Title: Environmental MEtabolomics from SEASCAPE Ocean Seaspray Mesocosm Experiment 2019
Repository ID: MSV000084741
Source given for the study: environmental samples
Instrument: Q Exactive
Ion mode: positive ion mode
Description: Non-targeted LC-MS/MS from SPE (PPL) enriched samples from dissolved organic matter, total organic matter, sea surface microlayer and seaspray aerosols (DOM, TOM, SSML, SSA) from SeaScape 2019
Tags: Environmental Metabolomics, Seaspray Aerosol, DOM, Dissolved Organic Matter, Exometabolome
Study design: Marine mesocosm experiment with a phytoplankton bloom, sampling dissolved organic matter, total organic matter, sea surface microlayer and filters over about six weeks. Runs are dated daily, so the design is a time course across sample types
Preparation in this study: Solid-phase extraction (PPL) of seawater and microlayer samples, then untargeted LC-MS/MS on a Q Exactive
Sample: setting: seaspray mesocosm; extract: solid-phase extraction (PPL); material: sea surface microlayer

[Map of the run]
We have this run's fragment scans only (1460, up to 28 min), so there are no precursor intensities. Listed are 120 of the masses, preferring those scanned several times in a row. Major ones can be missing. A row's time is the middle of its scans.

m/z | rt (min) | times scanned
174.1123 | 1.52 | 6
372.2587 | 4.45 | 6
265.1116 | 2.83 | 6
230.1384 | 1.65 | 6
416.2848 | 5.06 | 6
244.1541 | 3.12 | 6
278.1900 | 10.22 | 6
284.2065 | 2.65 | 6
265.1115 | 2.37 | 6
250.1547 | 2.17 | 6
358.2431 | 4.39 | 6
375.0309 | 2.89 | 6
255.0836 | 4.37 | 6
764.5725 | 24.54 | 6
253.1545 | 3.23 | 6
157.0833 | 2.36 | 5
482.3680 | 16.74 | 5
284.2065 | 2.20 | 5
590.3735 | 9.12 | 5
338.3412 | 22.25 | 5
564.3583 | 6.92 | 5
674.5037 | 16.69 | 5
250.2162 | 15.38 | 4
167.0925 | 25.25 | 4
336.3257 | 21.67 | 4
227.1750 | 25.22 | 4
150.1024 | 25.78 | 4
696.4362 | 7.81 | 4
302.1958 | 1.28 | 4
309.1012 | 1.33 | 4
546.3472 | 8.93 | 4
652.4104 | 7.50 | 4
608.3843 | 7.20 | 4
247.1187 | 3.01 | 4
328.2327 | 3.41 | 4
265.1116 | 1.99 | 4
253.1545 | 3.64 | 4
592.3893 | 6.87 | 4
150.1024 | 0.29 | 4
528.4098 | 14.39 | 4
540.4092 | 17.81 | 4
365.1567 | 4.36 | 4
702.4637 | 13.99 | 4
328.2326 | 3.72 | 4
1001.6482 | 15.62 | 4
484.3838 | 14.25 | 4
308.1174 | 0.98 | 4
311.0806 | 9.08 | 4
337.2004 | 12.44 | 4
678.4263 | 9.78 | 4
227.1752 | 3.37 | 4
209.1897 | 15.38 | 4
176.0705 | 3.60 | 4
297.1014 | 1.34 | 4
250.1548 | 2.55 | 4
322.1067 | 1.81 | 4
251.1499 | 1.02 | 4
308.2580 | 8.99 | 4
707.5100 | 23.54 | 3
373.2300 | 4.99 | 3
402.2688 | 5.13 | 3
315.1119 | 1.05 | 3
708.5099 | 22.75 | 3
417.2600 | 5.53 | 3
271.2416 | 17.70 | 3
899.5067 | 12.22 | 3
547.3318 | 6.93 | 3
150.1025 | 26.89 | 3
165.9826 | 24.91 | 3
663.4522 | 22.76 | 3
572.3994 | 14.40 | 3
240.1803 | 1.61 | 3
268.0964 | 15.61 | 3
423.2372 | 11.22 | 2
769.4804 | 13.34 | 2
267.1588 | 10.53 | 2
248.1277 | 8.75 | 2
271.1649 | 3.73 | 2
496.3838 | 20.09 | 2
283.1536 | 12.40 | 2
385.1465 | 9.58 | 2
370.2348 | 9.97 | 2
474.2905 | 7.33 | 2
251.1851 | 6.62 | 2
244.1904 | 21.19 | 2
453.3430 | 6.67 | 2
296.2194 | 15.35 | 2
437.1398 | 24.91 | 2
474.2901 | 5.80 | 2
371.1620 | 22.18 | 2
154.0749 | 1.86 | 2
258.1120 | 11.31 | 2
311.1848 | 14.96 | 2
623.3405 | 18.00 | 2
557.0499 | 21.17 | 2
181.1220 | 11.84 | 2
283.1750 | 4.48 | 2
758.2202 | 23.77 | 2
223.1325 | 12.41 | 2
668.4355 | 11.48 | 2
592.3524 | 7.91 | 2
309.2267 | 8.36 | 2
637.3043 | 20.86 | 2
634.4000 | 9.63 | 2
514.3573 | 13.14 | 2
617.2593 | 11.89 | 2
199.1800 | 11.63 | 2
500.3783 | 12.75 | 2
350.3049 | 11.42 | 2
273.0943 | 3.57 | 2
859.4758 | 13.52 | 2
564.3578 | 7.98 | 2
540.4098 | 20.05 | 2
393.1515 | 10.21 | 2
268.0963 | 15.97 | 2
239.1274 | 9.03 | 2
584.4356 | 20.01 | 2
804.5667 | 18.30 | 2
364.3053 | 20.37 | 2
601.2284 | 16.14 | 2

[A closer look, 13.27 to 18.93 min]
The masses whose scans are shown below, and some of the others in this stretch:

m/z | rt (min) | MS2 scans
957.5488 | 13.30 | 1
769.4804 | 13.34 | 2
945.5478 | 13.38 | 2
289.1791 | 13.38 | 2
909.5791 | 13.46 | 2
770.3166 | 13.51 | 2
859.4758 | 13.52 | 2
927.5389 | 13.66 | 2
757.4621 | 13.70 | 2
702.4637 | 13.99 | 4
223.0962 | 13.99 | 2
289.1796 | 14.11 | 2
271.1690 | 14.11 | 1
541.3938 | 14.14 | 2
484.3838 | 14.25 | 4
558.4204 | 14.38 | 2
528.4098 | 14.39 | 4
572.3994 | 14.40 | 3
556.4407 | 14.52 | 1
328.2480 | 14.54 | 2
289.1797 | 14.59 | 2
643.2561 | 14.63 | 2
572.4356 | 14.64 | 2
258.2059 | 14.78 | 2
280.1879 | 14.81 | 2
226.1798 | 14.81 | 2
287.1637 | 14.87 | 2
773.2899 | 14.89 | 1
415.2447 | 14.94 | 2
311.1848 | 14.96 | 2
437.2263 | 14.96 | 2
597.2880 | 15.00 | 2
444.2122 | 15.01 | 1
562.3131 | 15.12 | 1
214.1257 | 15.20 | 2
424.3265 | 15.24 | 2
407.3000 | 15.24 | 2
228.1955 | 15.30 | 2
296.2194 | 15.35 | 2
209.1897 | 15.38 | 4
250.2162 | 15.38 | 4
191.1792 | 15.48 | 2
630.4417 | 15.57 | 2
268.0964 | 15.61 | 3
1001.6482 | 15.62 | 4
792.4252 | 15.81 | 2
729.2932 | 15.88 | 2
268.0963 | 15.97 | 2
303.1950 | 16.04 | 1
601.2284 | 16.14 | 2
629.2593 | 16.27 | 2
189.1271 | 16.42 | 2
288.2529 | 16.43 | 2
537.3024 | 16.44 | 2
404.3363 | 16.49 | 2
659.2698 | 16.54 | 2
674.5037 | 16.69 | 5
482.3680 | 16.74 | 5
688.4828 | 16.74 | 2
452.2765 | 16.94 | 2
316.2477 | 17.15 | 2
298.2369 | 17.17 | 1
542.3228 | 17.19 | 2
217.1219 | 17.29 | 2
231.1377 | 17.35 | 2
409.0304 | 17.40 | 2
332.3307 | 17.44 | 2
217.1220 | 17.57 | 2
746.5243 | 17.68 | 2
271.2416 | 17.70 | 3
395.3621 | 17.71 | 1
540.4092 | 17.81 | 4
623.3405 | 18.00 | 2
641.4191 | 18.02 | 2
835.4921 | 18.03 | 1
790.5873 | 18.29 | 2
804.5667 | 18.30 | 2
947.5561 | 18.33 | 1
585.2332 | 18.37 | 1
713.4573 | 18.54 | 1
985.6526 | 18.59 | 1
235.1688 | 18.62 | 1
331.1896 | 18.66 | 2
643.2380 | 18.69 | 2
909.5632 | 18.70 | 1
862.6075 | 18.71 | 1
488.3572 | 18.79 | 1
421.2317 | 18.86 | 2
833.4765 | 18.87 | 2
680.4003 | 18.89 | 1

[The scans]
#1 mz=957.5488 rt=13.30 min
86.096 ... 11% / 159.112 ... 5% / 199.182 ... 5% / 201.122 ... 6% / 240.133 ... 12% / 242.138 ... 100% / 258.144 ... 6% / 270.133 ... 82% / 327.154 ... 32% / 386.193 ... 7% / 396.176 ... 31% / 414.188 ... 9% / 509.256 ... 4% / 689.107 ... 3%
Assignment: By mass alone: 159.112 C7H15N2O2+, 86.096 C5H12N+.

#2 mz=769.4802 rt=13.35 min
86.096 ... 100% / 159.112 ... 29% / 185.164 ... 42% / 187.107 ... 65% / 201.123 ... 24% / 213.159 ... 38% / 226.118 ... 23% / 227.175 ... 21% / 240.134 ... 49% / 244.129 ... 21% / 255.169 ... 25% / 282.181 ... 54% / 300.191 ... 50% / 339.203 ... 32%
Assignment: Likely formula C36H64N8O10 ([M+H]+, ion C36H65N8O10+). Class: Carboxylic acids and derivatives.
Peak assignments: m/z 300.191 C14H26N3O4+; m/z 282.181 C14H24N3O3+; m/z 255.169 C13H23N2O3+; m/z 244.129 C10H18N3O4+; m/z 240.134 C11H18N3O3+; m/z 227.175 C12H23N2O2+; m/z 226.118 C10H16N3O3+; m/z 213.159 C11H21N2O2+; m/z 201.123 C9H17N2O3+; m/z 187.107 C8H15N2O3+; m/z 185.164 C10H21N2O+; m/z 159.112 C7H15N2O2+; m/z 86.096 C5H12N+

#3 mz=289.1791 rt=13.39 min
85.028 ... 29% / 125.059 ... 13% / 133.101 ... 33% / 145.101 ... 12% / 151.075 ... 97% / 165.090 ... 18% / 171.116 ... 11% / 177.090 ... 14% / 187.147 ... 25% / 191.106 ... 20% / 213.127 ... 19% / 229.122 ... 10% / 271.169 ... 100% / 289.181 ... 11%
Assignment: The ion is C18H25O3+.
Peak assignments: m/z 289.181 C18H25O3+ precursor; m/z 271.169 C18H23O2+ loss of H2O; m/z 229.122 C15H17O2+ loss of C3H8O; m/z 213.127 C15H17O+ loss of C3H8O2; m/z 191.106 C12H15O2+ loss of C6H10O; m/z 187.147 C14H19+ loss of C4H6O3; m/z 177.090 C11H13O2+ loss of C7H12O; m/z 171.116 C13H15+ loss of C5H10O3; m/z 165.090 C10H13O2+ loss of C8H12O; m/z 151.075 C9H11O2+ loss of C9H14O; m/z 145.101 C11H13+ loss of C7H12O3; m/z 133.101 C10H13+ loss of C8H12O3; m/z 125.059 C7H9O2+ loss of C11H16O; m/z 85.028 C4H5O2+

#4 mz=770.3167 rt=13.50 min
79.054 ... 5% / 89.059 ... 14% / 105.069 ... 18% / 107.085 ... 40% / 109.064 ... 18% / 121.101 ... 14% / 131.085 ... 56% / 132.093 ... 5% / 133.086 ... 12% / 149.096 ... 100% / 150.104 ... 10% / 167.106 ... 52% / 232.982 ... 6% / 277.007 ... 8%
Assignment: By mass alone: 167.106 C10H15O2+, 149.096 C10H13O+, 133.086 C6H13O3+, 131.085 C10H11+, 121.101 C9H13+, 109.064 C7H9O+, 107.085 C8H11+, 105.069 C8H9+, 89.059 C4H9O2+, 79.054 C6H7+.

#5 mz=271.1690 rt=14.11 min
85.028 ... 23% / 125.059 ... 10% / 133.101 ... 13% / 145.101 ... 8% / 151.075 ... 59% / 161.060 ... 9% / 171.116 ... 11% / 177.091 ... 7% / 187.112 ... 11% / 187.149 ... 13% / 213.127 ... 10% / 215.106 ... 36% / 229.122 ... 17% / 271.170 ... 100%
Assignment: The ion is C18H23O2+.
Peak assignments: m/z 271.170 C18H23O2+ precursor; m/z 229.122 C15H17O2+ loss of C3H6; m/z 215.106 C14H15O2+ loss of C4H8; m/z 213.127 C15H17O+ loss of C3H6O; m/z 187.149 C14H19+ loss of C4H4O2; m/z 187.112 C13H15O+ loss of C5H8O; m/z 177.091 C11H13O2+ loss of C7H10; m/z 171.116 C13H15+ loss of C5H8O2; m/z 161.060 C10H9O2+ loss of C8H14; m/z 151.075 C9H11O2+ loss of C9H12; m/z 145.101 C11H13+ loss of C7H10O2; m/z 133.101 C10H13+ loss of C8H10O2; m/z 125.059 C7H9O2+ loss of C11H14; m/z 85.028 C4H5O2+ loss of C14H18

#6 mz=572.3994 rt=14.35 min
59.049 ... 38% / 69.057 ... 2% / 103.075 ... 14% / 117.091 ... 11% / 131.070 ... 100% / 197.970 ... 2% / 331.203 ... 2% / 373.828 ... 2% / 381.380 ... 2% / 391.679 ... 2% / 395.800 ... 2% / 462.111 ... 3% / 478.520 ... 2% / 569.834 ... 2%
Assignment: Likely formula C27H54O11 ([M+NH4]+, ion C27H58NO11+).
Candidates for C27H54O11 [M+NH4]+, with the chance of each: CC(O)COC(C)COC(C)COC(C)COC(C)COC(C)COC(C)COC(C)COC(C)C(=O)O (in silico) (0.10); CC(O)COC(C)COC(C)COC(C)C(=O)OC(C)COC(C)COC(C)COC(C)COC(C)CO (0.08); CC(O)COC(C)COC(C)COC(C)COC(C)COC(C)COC(C)COC(C)COCCC(=O)O (0.07); none of these (0.75)
Peak assignments: m/z 131.070 C6H11O3+; m/z 117.091 C6H13O2+; m/z 103.075 C5H11O2+; m/z 59.049 C3H7O+

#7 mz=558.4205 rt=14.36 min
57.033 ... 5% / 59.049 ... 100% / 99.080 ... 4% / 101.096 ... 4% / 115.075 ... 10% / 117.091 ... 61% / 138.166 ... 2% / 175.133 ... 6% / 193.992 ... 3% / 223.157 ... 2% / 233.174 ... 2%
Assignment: C27H56O10, seen as [M+NH4]+; assigned to PPG (9), CC(O)COC(C)COC(C)COC(C)COC(C)COC(C)COC(C)COC(C)COC(C)CO. Class: Organooxygen compounds.
Candidates for C27H56O10 [M+NH4]+, with the chance of each: PPG (9), CC(O)COC(C)COC(C)COC(C)COC(C)COC(C)COC(C)COC(C)COC(C)CO (0.96); none of these (0.04)
Peak assignments: m/z 175.133 C9H19O3+; m/z 117.091 C6H13O2+; m/z 115.075 C6H11O2+; m/z 101.096 C6H13O+; m/z 99.080 C6H11O+; m/z 59.049 C3H7O+; m/z 57.033 C3H5O+

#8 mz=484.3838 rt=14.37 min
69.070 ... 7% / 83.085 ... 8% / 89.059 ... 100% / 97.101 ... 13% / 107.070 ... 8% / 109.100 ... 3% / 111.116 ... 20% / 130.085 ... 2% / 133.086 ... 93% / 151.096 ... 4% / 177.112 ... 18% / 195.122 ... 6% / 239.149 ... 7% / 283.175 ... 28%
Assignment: Likely formula C24H50O8 ([M+NH4]+, ion C24H54NO8+).
Candidates for C24H50O8 [M+NH4]+, with the chance of each: OCCCCCCCCCCCCOCCOCCOCCOCCOCCOCCO (0.26); CCCCCCCCCCC(O)COCCOCCOCCOCCOCCOCCO (0.06); none of these (0.68)
Peak assignments: m/z 283.175 C12H27O7+; m/z 239.149 C10H23O6+; m/z 195.122 C8H19O5+; m/z 177.112 C8H17O4+; m/z 133.086 C6H13O3+; m/z 111.116 C8H15+; m/z 107.070 C4H11O3+; m/z 97.101 C7H13+; m/z 89.059 C4H9O2+; m/z 83.085 C6H11+; m/z 69.070 C5H9+

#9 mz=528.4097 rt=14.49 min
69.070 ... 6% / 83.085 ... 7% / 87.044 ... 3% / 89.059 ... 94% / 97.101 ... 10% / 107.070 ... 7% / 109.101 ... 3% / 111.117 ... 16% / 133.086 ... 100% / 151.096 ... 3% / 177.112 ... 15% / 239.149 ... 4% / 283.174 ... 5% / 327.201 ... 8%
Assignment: Likely formula C26H54O9 ([M+NH4]+, ion C26H58NO9+).
Candidates for C26H54O9 [M+NH4]+, with the chance of each: CCCCCCCCCCC(O)COCCOCCOCCOCCOCCOCCOCCO (0.15); OCCCCCCCCCCCCOCCOCCOCCOCCOCCOCCOCCO (in silico) (0.05); CCCCCCCCCCCC(O)OCCOCCOCCOCCOCCOCCOCCO (in silico) (0.03); none of these (0.77)
Peak assignments: m/z 327.201 C14H31O8+; m/z 283.174 C12H27O7+; m/z 177.112 C8H17O4+; m/z 133.086 C6H13O3+; m/z 111.117 C8H15+; m/z 107.070 C4H11O3+; m/z 97.101 C7H13+; m/z 89.059 C4H9O2+; m/z 83.085 C6H11+; m/z 69.070 C5H9+

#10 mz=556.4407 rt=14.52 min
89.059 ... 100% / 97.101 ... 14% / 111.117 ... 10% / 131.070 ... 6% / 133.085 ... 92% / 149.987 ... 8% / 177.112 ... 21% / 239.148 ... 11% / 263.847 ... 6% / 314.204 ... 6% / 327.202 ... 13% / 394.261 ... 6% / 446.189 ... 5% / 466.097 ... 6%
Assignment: Likely Octaethylene glycol monododecyl ether, CCCCCCCCCCCCOCCOCCOCCOCCOCCOCCOCCOCCO or a close isomer (C28H58O9, [M+NH4]+). Class: Organooxygen compounds.
Peak assignments: m/z 239.148 C10H23O6+; m/z 177.112 C8H17O4+; m/z 133.085 C6H13O3+; m/z 131.070 C6H11O3+; m/z 111.117 C8H15+; m/z 97.101 C7H13+; m/z 89.059 C4H9O2+

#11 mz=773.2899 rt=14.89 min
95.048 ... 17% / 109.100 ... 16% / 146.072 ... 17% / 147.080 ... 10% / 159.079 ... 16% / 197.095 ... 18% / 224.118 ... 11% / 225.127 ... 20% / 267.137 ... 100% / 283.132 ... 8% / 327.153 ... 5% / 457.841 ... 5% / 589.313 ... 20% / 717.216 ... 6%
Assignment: By mass alone: 159.079 C11H11O+, 95.048 C6H7O+.

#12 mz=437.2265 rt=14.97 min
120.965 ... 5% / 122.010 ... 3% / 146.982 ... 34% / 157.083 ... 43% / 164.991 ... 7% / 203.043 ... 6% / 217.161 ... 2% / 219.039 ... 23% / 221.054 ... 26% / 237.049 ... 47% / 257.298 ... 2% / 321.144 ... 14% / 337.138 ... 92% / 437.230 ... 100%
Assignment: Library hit: CCCCOCCOP(=O)(OCCOCCCC)OCCOCCC(C)O; C18H39O8P; [M+Na]+.
Peak assignments: m/z 437.230 C18H39NaO8P+ precursor; m/z 337.138 C12H27NaO7P+ loss of C6H12O; m/z 321.144 C12H27NaO6P+ loss of C6H12O2; m/z 237.049 C6H15NaO6P+; m/z 221.054 C6H15NaO5P+; m/z 219.039 C6H13NaO5P+; m/z 203.043 C6H13NaO4P+; m/z 164.991 C2H7NaO5P+; m/z 157.083 C6H14NaO3+; m/z 146.982 C2H5NaO4P+

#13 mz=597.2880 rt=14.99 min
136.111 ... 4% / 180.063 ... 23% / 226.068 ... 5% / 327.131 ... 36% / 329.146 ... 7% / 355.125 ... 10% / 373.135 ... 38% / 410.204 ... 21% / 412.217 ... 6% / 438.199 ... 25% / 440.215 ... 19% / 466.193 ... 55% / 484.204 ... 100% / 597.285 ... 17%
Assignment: Likely formula C28H46O12 ([M+Na]+, ion C28H46NaO12+). This ion alone may not settle the call.

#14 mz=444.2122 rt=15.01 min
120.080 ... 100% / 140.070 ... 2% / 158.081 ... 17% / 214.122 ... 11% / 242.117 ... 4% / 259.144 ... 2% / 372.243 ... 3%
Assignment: Best formula C23H29N3O6 as [M+H]+; not identified further.
Peak assignments: m/z 214.122 C14H16NO+; m/z 158.081 C7H12NO3+; m/z 120.080 C8H10N+

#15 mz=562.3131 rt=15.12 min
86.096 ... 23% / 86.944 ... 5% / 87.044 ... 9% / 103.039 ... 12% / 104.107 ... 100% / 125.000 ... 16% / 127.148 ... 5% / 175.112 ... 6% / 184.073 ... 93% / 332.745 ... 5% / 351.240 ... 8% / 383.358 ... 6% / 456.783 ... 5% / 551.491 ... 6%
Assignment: Candidate ion formulas, none certain: C27H49NO9P+ 0.67. If right, neutral C27H48NO9P, [M+H]+. If C27H49NO9P+: peaks explained: 184.073 C5H15NO4P+, 175.112 C12H15O+, 127.148 C9H19+, 125.000 C2H6O4P+, 104.107 C5H14NO+, 103.039 C4H7O3+, 87.044 C4H7O2+, 86.096 C5H12N+.

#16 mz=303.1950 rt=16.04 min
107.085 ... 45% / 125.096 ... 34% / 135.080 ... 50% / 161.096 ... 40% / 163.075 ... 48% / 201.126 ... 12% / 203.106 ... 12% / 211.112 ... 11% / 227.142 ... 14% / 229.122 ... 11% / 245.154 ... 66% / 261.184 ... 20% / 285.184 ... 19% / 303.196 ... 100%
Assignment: The ion is C19H27O3+.
Candidates for C19H26O3 [M+H]+, with the chance of each: Allethrin, C=CCC1=C(C)C(OC(=O)C2C(C=C(C)C)C2(C)C)CC1=O (0.17); none of these (0.83)
Peak assignments: m/z 303.196 C19H27O3+ precursor; m/z 285.184 C19H25O2+ loss of H2O; m/z 261.184 C17H25O2+ loss of C2H2O; m/z 229.122 C15H17O2+ loss of C4H10O; m/z 227.142 C16H19O+ loss of C3H8O2; m/z 203.106 C13H15O2+ loss of C6H12O; m/z 201.126 C14H17O+ loss of C5H10O2; m/z 163.075 C10H11O2+ loss of C9H16O; m/z 161.096 C11H13O+ loss of C8H14O2; m/z 135.080 C9H11O+ loss of C10H16O2; m/z 125.096 C8H13O+ loss of C11H14O2; m/z 107.085 C8H11+ loss of C11H16O3

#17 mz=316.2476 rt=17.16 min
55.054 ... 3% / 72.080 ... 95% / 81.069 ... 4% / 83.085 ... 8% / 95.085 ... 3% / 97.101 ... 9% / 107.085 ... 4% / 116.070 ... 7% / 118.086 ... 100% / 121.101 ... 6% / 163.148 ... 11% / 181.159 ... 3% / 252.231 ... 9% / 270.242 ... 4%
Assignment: The ion is C17H34NO4+. Class: Carboxylic acids and derivatives.
Peak assignments: m/z 252.231 C16H30NO+ loss of CH2O2 + H2O; m/z 163.148 C12H19+; m/z 121.101 C9H13+; m/z 118.086 C5H12NO2+ loss of C12H22O2; m/z 116.070 C5H10NO2+; m/z 107.085 C8H11+; m/z 97.101 C7H13+; m/z 83.085 C6H11+; m/z 72.080 C4H10N+

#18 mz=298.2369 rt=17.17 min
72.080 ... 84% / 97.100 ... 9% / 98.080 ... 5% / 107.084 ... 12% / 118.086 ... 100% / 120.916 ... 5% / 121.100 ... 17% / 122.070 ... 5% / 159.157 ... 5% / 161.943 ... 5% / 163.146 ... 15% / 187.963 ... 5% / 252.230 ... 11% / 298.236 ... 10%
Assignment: The ion is C17H32NO3+. This ion alone may not settle the call.
Peak assignments: m/z 298.236 C17H32NO3+ precursor; m/z 118.086 C5H12NO2+ loss of C12H20O; m/z 97.100 C7H13+; m/z 72.080 C4H10N+

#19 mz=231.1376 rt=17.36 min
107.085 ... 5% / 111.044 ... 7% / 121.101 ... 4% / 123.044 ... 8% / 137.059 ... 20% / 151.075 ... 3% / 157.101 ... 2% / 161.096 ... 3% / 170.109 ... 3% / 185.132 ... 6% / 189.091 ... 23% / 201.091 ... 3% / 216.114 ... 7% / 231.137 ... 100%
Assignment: The ion is C15H19O2+.
Peak assignments: m/z 231.137 C15H19O2+ precursor; m/z 216.114 C14H16O2+•; m/z 201.091 C13H13O2+ loss of C2H6; m/z 189.091 C12H13O2+ loss of C3H6; m/z 185.132 C14H17+ loss of CH2O2; m/z 170.109 C13H14+•; m/z 161.096 C11H13O+ loss of C4H6O; m/z 157.101 C12H13+ loss of C3H6O2; m/z 151.075 C9H11O2+ loss of C6H8; m/z 137.059 C8H9O2+ loss of C7H10; m/z 123.044 C7H7O2+ loss of C8H12; m/z 121.101 C9H13+ loss of C6H6O2; m/z 111.044 C6H7O2+ loss of C9H12; m/z 107.085 C8H11+ loss of C7H8O2

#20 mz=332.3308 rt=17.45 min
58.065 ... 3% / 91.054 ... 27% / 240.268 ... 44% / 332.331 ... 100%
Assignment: The ion is C23H42N+. Class: Benzene and substituted derivatives.
Peak assignments: m/z 332.331 C23H42N+ precursor; m/z 240.268 C16H34N+ loss of C7H8; m/z 91.054 C7H7+; m/z 58.065 C3H8N+

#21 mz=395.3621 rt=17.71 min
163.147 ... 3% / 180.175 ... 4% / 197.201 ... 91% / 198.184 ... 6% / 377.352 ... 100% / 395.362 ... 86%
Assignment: Ion formula probably C24H47N2O2+.
Peak assignments: m/z 395.362 C24H47N2O2+ precursor; m/z 377.352 C24H45N2O+ loss of H2O; m/z 198.184 C12H24NO+ loss of C12H23NO; m/z 197.201 C12H25N2+ loss of C12H22O2

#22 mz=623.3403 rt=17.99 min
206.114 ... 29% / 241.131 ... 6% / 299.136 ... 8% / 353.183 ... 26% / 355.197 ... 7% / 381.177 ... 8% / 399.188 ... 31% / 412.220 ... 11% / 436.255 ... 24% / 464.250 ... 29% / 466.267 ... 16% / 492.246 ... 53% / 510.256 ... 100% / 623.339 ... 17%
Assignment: Likely formula C32H48N4O7 ([M+Na]+, ion C32H48N4NaO7+).
Peak assignments: m/z 623.339 C32H48N4NaO7+ precursor; m/z 510.256 C26H37N3NaO6+ loss of C6H11NO; m/z 492.246 C26H35N3NaO5+ loss of C6H13NO2; m/z 466.267 C25H37N3NaO4+ loss of C7H11NO3; m/z 464.250 C25H35N3NaO4+ loss of C7H13NO3; m/z 436.255 C24H35N3NaO3+ loss of C8H13NO4; m/z 412.220 C21H31N3NaO4+; m/z 399.188 C20H28N2NaO5+; m/z 381.177 C20H26N2NaO4+; m/z 353.183 C19H26N2NaO3+; m/z 299.136 C15H20N2NaO3+; m/z 241.131 C13H18N2NaO+; m/z 206.114 C10H17NNaO2+

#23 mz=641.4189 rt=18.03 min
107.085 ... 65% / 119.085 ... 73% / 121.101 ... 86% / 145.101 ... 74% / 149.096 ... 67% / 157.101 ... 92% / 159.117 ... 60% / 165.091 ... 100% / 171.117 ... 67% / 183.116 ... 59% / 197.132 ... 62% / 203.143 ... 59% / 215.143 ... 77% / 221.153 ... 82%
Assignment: The ion is C42H57O5+.
Peak assignments: m/z 221.153 C14H21O2+; m/z 215.143 C15H19O+; m/z 203.143 C14H19O+; m/z 197.132 C15H17+; m/z 183.116 C14H15+; m/z 171.117 C13H15+; m/z 165.091 C10H13O2+; m/z 159.117 C12H15+; m/z 157.101 C12H13+; m/z 149.096 C10H13O+; m/z 145.101 C11H13+; m/z 121.101 C9H13+; m/z 119.085 C9H11+; m/z 107.085 C8H11+

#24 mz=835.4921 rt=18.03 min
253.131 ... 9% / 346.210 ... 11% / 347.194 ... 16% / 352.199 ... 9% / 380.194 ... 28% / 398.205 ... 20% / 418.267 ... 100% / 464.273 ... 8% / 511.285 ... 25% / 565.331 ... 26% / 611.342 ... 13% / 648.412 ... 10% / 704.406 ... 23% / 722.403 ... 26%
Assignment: Likely formula C43H68N6O9 ([M+Na]+, ion C43H68N6NaO9+). Class: Peptidomimetics.
Peak assignments: m/z 704.406 C33H57N6NaO9+•; m/z 565.331 C25H46N6NaO7+; m/z 418.267 C21H37N3NaO4+; m/z 398.205 C20H29N3NaO4+; m/z 380.194 C20H27N3NaO3+; m/z 352.199 C19H27N3NaO2+; m/z 346.210 C17H29N3NaO3+

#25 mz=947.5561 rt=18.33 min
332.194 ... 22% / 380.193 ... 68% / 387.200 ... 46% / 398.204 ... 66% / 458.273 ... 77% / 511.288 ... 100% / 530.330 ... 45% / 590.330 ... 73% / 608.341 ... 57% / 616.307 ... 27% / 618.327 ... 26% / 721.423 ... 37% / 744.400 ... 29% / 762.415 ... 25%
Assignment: Ion formula probably C48H76N8NaO10+.
Peak assignments: m/z 744.400 C35H57N6NaO10+•; m/z 380.193 C20H27N3NaO3+; m/z 332.194 C16H27N3NaO3+

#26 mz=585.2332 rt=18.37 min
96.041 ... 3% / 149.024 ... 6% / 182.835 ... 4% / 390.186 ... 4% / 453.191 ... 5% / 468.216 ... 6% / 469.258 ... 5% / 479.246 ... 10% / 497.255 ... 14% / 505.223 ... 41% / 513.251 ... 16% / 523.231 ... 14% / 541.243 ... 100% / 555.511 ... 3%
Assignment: Likely formula C32H32N4O7 ([M+H]+, ion C32H33N4O7+).
Peak assignments: m/z 541.243 C31H33N4O5+ loss of CO2; m/z 523.231 C31H31N4O4+ loss of CH2O3; m/z 505.223 C31H29N4O3+ loss of CH4O4; m/z 497.255 C30H33N4O3+ loss of C2O4; m/z 469.258 C29H33N4O2+ loss of C3O5; m/z 468.216 C30H30NO4+ loss of C2H3N3O3; m/z 453.191 C27H25N4O3+ loss of C5H8O4; m/z 149.024 C8H5O3+

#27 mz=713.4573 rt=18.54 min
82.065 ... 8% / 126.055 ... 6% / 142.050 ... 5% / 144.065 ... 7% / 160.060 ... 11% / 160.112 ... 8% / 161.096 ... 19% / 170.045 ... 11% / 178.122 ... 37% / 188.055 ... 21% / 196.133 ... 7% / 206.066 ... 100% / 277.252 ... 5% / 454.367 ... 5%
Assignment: Ion formula probably C37H65N2O11+.
Peak assignments: m/z 454.367 C30H48NO2+; m/z 277.252 C19H33O+; m/z 206.066 C7H12NO6+; m/z 196.133 C11H18NO2+; m/z 188.055 C7H10NO5+; m/z 178.122 C11H16NO+; m/z 170.045 C7H8NO4+; m/z 161.096 C11H13O+; m/z 160.112 C11H14N+; m/z 160.060 C6H10NO4+; m/z 144.065 C6H10NO3+; m/z 142.050 C6H8NO3+; m/z 126.055 C6H8NO2+; m/z 82.065 C5H8N+

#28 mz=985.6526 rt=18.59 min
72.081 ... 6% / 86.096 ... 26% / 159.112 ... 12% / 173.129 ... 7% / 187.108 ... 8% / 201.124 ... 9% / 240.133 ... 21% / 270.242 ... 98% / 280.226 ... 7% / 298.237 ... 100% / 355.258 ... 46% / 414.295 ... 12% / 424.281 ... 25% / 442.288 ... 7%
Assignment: Ion formula probably C48H89N8O13+.
Peak assignments: m/z 355.258 C19H35N2O4+; m/z 298.237 C17H32NO3+; m/z 280.226 C17H30NO2+; m/z 270.242 C16H32NO2+; m/z 240.133 C11H18N3O3+; m/z 201.124 C9H17N2O3+; m/z 187.108 C8H15N2O3+; m/z 173.129 C8H17N2O2+; m/z 159.112 C7H15N2O2+; m/z 86.096 C5H12N+; m/z 72.081 C4H10N+

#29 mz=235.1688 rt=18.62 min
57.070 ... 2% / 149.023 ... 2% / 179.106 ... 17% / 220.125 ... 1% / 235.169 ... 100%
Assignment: Likely formula C15H22O2 ([M+H]+, ion C15H23O2+).
Candidates for C15H22O2 [M+H]+, with the chance of each: butyl 4-tert-butylbenzoate, CCCCOC(=O)c1ccc(C(C)(C)C)cc1 (0.26); butan-2-yl 4-tert-butylbenzoate, CCC(C)OC(=O)c1ccc(C(C)(C)C)cc1 (0.08); none of these (0.66)
Peak assignments: m/z 235.169 C15H23O2+ precursor; m/z 179.106 C11H15O2+ loss of C4H8; m/z 57.070 C4H9+ loss of C11H14O2

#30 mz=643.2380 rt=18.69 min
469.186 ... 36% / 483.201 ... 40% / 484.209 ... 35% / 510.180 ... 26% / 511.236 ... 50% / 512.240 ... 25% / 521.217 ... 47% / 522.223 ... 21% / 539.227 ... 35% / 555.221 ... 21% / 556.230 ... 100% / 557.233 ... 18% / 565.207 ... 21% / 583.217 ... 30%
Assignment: Likely formula C34H34N4O9 ([M+H]+, ion C34H35N4O9+).
Peak assignments: m/z 583.217 C32H31N4O7+ loss of C2H4O2; m/z 565.207 C32H29N4O6+ loss of C2H6O3; m/z 555.221 C31H31N4O6+ loss of C3H4O3; m/z 521.217 C31H29N4O4+ loss of C3H6O5; m/z 510.180 C33H24N3O3+

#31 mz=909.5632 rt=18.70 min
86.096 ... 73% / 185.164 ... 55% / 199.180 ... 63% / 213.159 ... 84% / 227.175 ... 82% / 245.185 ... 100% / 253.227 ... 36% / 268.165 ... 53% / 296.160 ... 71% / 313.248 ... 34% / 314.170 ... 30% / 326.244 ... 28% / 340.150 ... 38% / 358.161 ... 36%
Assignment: By mass alone: 86.096 C5H12N+. Commonly read as 86.096 (leucine or isoleucine immonium), though other structures fit.

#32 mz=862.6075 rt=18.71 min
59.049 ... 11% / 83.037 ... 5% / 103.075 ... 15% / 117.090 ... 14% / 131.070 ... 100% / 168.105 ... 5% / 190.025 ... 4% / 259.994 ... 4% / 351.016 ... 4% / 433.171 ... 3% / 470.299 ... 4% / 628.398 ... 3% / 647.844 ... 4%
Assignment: Ion formula probably C42H88NO16+.
Candidates for C42H84O16 [M+NH4]+, with the chance of each: CC(O)COC(C)COC(C)COC(C)COC(C)COC(C)COC(C)COC(C)COC(C)COC(C)COC(C)COC(C)COC(C)COC(C)C(=O)O (in silico) (0.08); CC(O)COC(C)COC(C)COC(C)COC(C)COC(C)COC(C)COC(C)COC(C)COC(C)COC(C)COC(C)COC(C)COCCC(=O)O (0.05); none of these (0.87)
Peak assignments: m/z 131.070 C6H11O3+; m/z 117.090 C6H13O2+; m/z 103.075 C5H11O2+; m/z 59.049 C3H7O+

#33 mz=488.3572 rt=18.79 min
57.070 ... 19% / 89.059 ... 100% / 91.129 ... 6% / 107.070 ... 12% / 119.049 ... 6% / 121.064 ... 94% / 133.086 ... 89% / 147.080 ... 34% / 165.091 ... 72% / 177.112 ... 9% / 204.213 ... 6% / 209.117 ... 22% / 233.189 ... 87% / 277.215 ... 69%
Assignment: [M+NH4]+ of C26H46O7, probably CC(C)(C)CC(C)(C)c1ccc(OCCOCCOCCOCCOCCOCCO)cc1. Class: Benzene and substituted derivatives.
Candidates for C26H46O7 [M+NH4]+, with the chance of each: CC(C)(C)CC(C)(C)c1ccc(OCCOCCOCCOCCOCCOCCO)cc1 (0.75); none of these (0.25)
Peak assignments: m/z 233.189 C16H25O+; m/z 209.117 C12H17O3+; m/z 165.091 C10H13O2+; m/z 147.080 C10H11O+; m/z 121.064 C8H9O+; m/z 119.049 C8H7O+; m/z 107.070 C4H11O3+; m/z 57.070 C4H9+

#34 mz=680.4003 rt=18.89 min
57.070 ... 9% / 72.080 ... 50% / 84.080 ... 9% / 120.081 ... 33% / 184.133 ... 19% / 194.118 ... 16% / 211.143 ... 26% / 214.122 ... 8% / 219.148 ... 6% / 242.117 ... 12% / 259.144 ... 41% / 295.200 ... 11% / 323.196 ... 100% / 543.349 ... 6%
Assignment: Ion formula probably C36H58NO11+. This ion alone may not settle the call.

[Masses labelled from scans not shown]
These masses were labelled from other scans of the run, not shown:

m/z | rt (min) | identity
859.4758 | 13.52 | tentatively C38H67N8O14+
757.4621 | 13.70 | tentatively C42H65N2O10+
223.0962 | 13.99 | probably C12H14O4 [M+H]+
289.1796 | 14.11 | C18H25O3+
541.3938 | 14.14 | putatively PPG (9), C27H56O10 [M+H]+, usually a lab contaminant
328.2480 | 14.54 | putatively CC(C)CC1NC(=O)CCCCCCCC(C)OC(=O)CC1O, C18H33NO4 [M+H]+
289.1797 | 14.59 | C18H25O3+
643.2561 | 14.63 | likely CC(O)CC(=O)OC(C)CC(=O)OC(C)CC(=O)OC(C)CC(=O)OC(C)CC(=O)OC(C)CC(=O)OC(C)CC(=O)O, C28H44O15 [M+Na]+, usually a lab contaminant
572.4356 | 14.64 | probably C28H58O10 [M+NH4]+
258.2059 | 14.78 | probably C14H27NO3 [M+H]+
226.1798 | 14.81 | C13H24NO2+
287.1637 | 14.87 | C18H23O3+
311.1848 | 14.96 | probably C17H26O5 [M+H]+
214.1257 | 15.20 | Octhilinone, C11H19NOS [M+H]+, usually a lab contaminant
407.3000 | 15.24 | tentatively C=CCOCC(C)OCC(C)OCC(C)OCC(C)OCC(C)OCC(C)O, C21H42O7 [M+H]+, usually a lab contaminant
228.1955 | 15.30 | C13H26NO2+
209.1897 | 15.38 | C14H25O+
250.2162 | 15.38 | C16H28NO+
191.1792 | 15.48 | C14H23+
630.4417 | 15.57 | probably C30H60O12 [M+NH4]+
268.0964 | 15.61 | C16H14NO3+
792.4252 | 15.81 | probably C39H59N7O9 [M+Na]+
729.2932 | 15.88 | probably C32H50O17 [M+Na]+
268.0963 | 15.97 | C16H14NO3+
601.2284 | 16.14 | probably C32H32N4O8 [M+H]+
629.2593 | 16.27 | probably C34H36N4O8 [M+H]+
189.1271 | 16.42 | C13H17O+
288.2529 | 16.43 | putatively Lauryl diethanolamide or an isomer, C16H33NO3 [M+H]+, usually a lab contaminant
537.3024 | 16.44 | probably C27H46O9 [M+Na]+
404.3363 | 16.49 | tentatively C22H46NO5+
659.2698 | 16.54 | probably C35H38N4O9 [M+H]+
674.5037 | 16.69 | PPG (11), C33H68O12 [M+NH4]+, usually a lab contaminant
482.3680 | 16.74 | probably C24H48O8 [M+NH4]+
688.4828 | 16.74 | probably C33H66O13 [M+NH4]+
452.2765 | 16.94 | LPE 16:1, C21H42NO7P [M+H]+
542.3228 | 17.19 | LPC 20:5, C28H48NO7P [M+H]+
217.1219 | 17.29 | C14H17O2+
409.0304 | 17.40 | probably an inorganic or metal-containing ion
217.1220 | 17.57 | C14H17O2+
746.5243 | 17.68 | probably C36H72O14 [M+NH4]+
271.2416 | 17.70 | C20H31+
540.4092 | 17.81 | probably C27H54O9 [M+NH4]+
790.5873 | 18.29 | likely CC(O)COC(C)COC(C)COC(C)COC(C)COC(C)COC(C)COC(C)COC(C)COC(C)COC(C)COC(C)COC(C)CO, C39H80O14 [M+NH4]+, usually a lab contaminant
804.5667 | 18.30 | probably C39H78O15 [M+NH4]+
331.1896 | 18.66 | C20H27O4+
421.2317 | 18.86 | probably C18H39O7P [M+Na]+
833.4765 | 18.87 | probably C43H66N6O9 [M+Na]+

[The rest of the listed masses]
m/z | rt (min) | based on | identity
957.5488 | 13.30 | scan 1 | unlabelled
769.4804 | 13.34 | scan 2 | probably C36H64N8O10 [M+H]+
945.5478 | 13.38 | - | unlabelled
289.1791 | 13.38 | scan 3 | C18H25O3+
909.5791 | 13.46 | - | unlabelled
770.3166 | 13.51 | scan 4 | unlabelled
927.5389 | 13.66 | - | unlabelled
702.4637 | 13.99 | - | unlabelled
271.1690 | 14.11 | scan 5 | C18H23O2+
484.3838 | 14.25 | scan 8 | probably C24H50O8 [M+NH4]+
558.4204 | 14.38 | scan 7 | PPG (9), C27H56O10 [M+NH4]+, usually a lab contaminant
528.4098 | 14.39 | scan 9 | probably C26H54O9 [M+NH4]+
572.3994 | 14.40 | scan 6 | probably C27H54O11 [M+NH4]+
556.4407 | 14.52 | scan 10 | likely Octaethylene glycol monododecyl ether or an isomer, C28H58O9 [M+NH4]+, usually a lab contaminant
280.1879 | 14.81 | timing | probably [M+Na]+ of the molecule that gives 258.2059 (C14H27NO3)
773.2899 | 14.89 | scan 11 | unlabelled
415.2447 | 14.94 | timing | probably [M+H]+ of the molecule that gives 437.2263 (putatively CCCCOCCOP(=O)(OCCOCCCC)OCCOCCC(C)O), usually a lab contaminant
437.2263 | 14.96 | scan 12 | putatively CCCCOCCOP(=O)(OCCOCCCC)OCCOCCC(C)O, C18H39O8P [M+Na]+, usually a lab contaminant
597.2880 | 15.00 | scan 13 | probably C28H46O12 [M+Na]+
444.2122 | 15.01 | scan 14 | probably C23H29N3O6 [M+H]+
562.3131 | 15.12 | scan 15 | unlabelled
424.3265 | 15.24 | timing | probably [M+NH4]+ of the molecule that gives 407.3000 (tentatively C=CCOCC(C)OCC(C)OCC(C)OCC(C)OCC(C)OCC(C)O), usually a lab contaminant
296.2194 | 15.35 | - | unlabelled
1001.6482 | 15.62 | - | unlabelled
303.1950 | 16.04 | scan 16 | C19H27O3+
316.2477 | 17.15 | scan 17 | C17H34NO4+
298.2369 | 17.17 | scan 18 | probably C17H32NO3+
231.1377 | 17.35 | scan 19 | C15H19O2+
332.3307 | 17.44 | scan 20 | C23H42N+
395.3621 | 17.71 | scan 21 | tentatively C24H47N2O2+
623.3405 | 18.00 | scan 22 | probably C32H48N4O7 [M+Na]+
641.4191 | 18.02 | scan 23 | C42H57O5+
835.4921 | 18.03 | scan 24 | probably C43H68N6O9 [M+Na]+
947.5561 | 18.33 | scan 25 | tentatively C48H76N8NaO10+
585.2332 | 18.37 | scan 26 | probably C32H32N4O7 [M+H]+
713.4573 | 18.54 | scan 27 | tentatively C37H65N2O11+
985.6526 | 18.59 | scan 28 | tentatively C48H89N8O13+
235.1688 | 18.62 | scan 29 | probably C15H22O2 [M+H]+
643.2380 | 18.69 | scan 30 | probably C34H34N4O9 [M+H]+
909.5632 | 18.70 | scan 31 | unlabelled
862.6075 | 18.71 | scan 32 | tentatively C42H88NO16+
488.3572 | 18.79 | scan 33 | likely CC(C)(C)CC(C)(C)c1ccc(OCCOCCOCCOCCOCCOCCO)cc1, C26H46O7 [M+NH4]+, usually a lab contaminant
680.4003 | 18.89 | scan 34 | tentatively C36H58NO11+

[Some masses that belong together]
- At 14.78 min, 2 masses probably come from one molecule, C14H27NO3: 258.2059 [M+H]+ and 280.1879 [M+Na]+.
- At 14.96 min, 2 masses probably come from one molecule, putatively CCCCOCCOP(=O)(OCCOCCCC)OCCOCCC(C)O (C18H39O8P), usually a lab contaminant: 437.2263 [M+Na]+ and 415.2447 [M+H]+.
- At 15.24 min, 2 masses probably come from one molecule, tentatively C=CCOCC(C)OCC(C)OCC(C)OCC(C)OCC(C)OCC(C)O (C21H42O7), usually a lab contaminant: 407.3000 [M+H]+ and 424.3265 [M+NH4]+.